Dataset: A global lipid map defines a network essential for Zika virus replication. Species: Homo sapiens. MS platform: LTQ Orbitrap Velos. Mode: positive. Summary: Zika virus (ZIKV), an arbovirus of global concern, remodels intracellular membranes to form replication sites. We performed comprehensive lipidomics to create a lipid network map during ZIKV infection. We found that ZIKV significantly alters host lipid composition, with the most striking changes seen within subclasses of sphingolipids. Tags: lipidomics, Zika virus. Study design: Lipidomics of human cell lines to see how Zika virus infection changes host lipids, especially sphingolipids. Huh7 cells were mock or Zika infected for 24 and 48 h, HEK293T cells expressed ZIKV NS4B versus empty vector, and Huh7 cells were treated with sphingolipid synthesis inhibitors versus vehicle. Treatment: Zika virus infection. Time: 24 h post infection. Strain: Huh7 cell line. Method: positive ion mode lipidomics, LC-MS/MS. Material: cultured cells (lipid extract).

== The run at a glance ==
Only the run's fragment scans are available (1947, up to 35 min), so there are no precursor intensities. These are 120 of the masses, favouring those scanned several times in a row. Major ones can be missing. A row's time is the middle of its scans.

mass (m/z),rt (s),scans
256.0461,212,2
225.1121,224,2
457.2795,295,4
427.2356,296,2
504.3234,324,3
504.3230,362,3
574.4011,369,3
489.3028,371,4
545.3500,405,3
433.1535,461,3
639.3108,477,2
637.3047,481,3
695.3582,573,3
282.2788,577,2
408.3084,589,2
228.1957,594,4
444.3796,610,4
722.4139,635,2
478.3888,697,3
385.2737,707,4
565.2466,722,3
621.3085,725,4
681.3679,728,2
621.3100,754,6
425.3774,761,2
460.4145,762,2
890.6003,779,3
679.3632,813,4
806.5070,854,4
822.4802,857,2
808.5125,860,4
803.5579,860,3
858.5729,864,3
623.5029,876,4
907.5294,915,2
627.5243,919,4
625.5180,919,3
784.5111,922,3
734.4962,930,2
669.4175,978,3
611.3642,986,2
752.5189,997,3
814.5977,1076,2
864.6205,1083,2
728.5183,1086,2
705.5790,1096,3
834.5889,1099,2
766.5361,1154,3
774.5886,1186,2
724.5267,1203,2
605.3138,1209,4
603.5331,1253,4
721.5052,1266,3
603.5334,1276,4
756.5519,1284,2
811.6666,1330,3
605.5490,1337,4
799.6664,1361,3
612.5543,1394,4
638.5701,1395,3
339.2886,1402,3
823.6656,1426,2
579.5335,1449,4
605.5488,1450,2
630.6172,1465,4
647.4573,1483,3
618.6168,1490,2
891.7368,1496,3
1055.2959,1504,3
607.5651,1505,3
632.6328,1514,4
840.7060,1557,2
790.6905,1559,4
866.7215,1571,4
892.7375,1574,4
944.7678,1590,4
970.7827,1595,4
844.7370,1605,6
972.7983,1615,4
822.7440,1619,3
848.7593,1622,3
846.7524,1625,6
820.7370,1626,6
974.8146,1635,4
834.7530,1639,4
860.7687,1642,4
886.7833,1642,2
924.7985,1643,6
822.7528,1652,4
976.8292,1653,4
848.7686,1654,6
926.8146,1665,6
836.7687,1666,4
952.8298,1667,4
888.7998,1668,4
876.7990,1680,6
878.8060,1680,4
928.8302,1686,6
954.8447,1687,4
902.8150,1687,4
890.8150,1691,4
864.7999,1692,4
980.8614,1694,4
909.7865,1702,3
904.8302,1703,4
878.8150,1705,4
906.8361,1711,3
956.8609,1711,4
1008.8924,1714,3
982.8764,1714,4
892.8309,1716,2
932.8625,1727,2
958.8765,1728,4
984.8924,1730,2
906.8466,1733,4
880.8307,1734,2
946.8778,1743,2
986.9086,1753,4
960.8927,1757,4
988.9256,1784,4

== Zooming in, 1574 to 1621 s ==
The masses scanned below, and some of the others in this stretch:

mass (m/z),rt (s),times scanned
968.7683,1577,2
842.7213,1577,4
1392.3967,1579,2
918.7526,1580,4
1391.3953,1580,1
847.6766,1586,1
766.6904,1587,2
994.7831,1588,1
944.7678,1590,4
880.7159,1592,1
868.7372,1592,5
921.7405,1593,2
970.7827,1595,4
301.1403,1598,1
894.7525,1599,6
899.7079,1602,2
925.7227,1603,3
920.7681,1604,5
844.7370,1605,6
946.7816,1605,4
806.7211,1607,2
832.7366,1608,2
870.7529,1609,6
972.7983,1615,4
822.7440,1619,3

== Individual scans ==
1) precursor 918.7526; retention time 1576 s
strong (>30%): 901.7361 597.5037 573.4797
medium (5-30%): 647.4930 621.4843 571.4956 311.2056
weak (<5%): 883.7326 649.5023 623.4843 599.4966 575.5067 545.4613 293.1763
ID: Ion formula C59H100NO6+; adduct and structure open. A better scan would help confirm this.

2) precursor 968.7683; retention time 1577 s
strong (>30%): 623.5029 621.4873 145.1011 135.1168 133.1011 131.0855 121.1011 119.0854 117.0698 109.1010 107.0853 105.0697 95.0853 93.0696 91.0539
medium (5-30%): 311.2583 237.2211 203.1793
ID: Lipid: TG 60:12 (C63H98O6, [M+NH4]+). Only the total of carbons and double bonds is known.
Annotated peaks: 623.5029 C41H67O4+ | 621.4873 C41H65O4+ | 311.2583 C19H35O3+ | 237.2211 C16H29O+ | 203.1793 C15H23+ | 145.1011 C11H13+ | 135.1168 C10H15+ | 133.1011 C10H13+ | 131.0855 C10H11+ | 121.1011 C9H13+ | 119.0854 C9H11+ | 117.0698 C9H9+ | 109.1010 C8H13+ | 107.0853 C8H11+ | 105.0697 C8H9+ | 95.0853 C7H11+ | 93.0696 C7H9+ | 91.0539 C7H7+

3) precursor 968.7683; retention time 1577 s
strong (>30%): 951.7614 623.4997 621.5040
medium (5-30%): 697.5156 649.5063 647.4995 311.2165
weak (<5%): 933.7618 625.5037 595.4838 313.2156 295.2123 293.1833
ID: Ion formula C63H102NO6+; adduct and structure open.

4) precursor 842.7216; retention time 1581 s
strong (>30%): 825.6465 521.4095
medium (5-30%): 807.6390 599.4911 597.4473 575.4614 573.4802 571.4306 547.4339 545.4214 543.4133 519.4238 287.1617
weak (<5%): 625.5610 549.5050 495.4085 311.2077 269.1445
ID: Tentative composition C53H96NO6+.

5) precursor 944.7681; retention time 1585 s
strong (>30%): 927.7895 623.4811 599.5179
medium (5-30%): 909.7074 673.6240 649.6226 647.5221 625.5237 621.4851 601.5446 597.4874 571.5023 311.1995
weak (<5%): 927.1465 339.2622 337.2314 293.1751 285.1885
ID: Tentative composition C61H102NO6+.

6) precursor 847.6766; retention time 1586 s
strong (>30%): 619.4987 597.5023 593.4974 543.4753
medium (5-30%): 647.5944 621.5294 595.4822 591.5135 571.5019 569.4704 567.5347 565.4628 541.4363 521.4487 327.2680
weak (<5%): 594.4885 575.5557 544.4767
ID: Ion formula C53H92NaO6+; adduct and structure open. This ion alone may not settle the call.

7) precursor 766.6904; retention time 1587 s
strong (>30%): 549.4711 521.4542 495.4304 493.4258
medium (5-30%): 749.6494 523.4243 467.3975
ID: Ion C47H92NO6+, likely [M+NH4]+ of C47H88O6; structure open.
Annotated peaks: 523.4243 C31H57NO5+• | 521.4542 C33H61O4+ | 493.4258 C31H57O4+

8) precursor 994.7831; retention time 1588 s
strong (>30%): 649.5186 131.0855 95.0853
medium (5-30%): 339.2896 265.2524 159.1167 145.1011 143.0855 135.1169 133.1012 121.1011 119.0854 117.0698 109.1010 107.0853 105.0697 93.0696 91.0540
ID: triacylglycerol; TG 62:13; C65H100O6; [M+NH4]+. Sum composition; the individual chains are not resolved.
Annotated peaks: 649.5186 C43H69O4+ | 339.2896 C21H39O3+ | 265.2524 C18H33O+ | 159.1167 C12H15+ | 145.1011 C11H13+ | 143.0855 C11H11+ | 135.1169 C10H15+ | 133.1012 C10H13+ | 131.0855 C10H11+ | 121.1011 C9H13+ | 119.0854 C9H11+ | 117.0698 C9H9+ | 109.1010 C8H13+ | 107.0853 C8H11+ | 105.0697 C8H9+ | 95.0853 C7H11+ | 93.0696 C7H9+ | 91.0540 C7H7+

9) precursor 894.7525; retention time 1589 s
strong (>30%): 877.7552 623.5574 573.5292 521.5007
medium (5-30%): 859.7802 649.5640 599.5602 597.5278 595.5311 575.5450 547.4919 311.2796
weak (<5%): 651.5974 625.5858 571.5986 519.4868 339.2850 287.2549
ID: Tentative composition C57H100NO6+.

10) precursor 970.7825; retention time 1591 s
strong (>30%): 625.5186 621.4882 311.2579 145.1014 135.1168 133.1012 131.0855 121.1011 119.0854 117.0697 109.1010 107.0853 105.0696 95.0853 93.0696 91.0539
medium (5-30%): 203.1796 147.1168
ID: triacylglycerol; TG 60:11; C63H100O6; [M+NH4]+. Sum composition; the individual chains are not resolved.
Annotated peaks: 625.5186 C41H69O4+ | 621.4882 C41H65O4+ | 311.2579 C19H35O3+ | 203.1796 C15H23+ | 147.1168 C11H15+ | 145.1014 C11H13+ | 135.1168 C10H15+ | 133.1012 C10H13+ | 131.0855 C10H11+ | 121.1011 C9H13+ | 119.0854 C9H11+ | 117.0697 C9H9+ | 109.1010 C8H13+ | 107.0853 C8H11+ | 105.0696 C8H9+ | 95.0853 C7H11+ | 93.0696 C7H9+ | 91.0539 C7H7+

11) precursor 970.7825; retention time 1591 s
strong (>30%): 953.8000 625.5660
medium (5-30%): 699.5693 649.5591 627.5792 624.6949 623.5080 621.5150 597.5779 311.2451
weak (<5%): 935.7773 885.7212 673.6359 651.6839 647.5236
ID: Tentative composition C63H104NO6+.

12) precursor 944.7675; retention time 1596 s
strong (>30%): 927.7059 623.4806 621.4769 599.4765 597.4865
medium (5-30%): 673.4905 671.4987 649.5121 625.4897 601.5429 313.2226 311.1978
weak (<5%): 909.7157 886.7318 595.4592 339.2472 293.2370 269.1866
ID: Tentative composition C61H102NO6+.

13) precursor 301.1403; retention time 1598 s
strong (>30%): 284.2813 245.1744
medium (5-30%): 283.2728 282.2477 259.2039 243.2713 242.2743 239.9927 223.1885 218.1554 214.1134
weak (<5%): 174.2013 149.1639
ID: Tentative composition C16H22NaO4+. A better scan would help confirm this.

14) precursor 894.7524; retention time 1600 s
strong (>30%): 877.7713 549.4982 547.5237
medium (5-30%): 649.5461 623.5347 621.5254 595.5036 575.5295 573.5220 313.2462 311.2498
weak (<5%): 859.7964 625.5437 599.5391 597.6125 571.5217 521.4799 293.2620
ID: Tentative composition C57H100NO6+.

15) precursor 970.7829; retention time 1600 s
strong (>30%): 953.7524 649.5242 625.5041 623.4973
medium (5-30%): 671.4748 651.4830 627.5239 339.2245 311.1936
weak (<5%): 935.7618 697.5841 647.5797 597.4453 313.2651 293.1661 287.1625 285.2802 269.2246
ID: Ion formula C63H104NO6+; adduct and structure open.

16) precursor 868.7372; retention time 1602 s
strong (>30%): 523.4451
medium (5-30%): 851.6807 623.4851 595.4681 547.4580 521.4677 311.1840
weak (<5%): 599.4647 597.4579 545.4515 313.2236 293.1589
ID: Tentative composition C55H98NO6+. A better scan would help confirm this. Some main peaks are unassigned, so the spectrum may be mixed.

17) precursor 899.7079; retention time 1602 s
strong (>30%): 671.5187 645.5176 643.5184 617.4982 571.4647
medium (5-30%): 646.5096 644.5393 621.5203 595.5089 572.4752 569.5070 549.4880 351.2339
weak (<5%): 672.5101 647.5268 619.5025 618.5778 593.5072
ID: Ion formula C57H96NaO6+; adduct and structure open. A better scan would help confirm this.

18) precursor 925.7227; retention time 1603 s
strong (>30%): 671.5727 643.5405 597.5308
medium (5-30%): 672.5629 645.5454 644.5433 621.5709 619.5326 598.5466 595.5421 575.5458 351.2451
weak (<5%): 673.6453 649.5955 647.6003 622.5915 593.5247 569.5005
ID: Tentative composition C59H98NaO6+. A better scan would help confirm this.
Annotated peaks: 671.5727 C45H76NaO2+ | 643.5405 C43H72NaO2+ | 598.5466 C44H70+• | 595.5421 C39H72NaO2+ | 593.5247 C39H70NaO2+

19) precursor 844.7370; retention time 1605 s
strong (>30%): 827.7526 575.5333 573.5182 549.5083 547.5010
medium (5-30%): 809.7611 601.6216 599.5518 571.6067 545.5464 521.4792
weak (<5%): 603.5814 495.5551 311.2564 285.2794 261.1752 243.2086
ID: Ion formula C53H98NO6+; adduct and structure open. Some main peaks are unassigned, so the spectrum may be mixed.

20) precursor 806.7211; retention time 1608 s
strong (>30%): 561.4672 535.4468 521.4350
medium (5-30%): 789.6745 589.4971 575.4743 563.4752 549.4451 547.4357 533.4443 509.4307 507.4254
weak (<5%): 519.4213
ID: Ion formula C50H96NO6+; adduct and structure open. Some main peaks are unassigned, so the spectrum may be mixed.

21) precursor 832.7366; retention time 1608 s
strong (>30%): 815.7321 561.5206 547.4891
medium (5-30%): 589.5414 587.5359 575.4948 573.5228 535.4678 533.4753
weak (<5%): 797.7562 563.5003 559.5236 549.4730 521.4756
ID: Ion formula C52H98NO6+; adduct and structure open.

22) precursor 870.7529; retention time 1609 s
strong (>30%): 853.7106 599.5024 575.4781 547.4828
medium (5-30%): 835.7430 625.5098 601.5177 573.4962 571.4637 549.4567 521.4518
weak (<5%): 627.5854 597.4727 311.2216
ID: Ion formula C55H100NO6+; adduct and structure open.

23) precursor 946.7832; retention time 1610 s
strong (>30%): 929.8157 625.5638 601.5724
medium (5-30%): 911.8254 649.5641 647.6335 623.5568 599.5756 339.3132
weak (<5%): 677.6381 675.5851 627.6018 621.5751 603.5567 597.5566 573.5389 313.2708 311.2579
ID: Ion formula C61H104NO6+; adduct and structure open.

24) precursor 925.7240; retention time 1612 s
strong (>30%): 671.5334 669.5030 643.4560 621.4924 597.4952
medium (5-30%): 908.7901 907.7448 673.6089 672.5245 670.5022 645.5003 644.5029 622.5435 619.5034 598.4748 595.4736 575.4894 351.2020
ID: Tentative composition C59H98NaO6+. A better scan would help confirm this.

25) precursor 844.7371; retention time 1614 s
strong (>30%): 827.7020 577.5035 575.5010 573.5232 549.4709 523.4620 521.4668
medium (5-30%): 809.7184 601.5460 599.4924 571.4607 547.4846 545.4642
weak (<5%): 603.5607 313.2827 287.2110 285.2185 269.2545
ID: Ion formula C53H98NO6+; adduct and structure open.

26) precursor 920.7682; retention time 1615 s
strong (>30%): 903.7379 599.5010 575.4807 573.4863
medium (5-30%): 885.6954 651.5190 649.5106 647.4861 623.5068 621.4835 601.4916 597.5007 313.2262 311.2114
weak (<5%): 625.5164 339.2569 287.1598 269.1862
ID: Lipid: TG 56:8 (C59H98O6, [M+NH4]+).
Annotated peaks: 599.5010 C39H67O4+ | 575.4807 C40H63O2+ | 573.4863 C37H65O4+

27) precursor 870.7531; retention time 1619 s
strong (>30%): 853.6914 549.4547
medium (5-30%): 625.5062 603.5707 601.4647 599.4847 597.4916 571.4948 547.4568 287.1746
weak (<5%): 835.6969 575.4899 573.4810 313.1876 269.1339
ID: Tentative composition C55H100NO6+.

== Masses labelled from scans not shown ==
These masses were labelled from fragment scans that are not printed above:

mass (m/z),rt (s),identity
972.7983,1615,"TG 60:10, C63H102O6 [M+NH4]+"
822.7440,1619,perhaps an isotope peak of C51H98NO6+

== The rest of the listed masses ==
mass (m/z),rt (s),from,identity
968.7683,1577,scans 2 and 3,"TG 60:12, C63H98O6 [M+NH4]+"
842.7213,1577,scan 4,tentatively C53H96NO6+
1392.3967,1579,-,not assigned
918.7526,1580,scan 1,probably C59H100NO6+
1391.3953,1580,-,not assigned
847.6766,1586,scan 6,probably C53H92NaO6+
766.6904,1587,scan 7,probably C47H88O6 [M+NH4]+
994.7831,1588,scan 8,"TG 62:13, C65H100O6 [M+NH4]+"
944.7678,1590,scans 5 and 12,tentatively C61H102NO6+
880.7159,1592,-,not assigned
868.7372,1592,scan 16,tentatively C55H98NO6+ (the spectrum may be mixed)
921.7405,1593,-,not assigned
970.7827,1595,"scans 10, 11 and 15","TG 60:11, C63H100O6 [M+NH4]+"
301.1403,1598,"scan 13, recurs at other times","tentatively C16H22NaO4+ (perhaps background, or a peak's tail)"
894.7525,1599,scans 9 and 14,tentatively C57H100NO6+
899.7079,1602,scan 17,probably C57H96NaO6+
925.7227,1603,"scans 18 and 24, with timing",probably [M+Na]+ of the molecule that gives 920.7681 (TG 56:8)
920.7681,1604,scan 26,"TG 56:8, C59H98O6 [M+NH4]+"
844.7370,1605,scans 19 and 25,probably C53H98NO6+ (the spectrum may be mixed)
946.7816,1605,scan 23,probably C61H104NO6+
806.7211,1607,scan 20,probably C50H96NO6+ (the spectrum may be mixed)
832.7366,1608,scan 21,probably C52H98NO6+
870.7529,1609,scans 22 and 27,probably C55H100NO6+

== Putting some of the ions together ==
- At 1604 s, 2 masses probably come from one molecule, TG 56:8 (C59H98O6): 920.7681 [M+NH4]+ and 925.7227 [M+Na]+.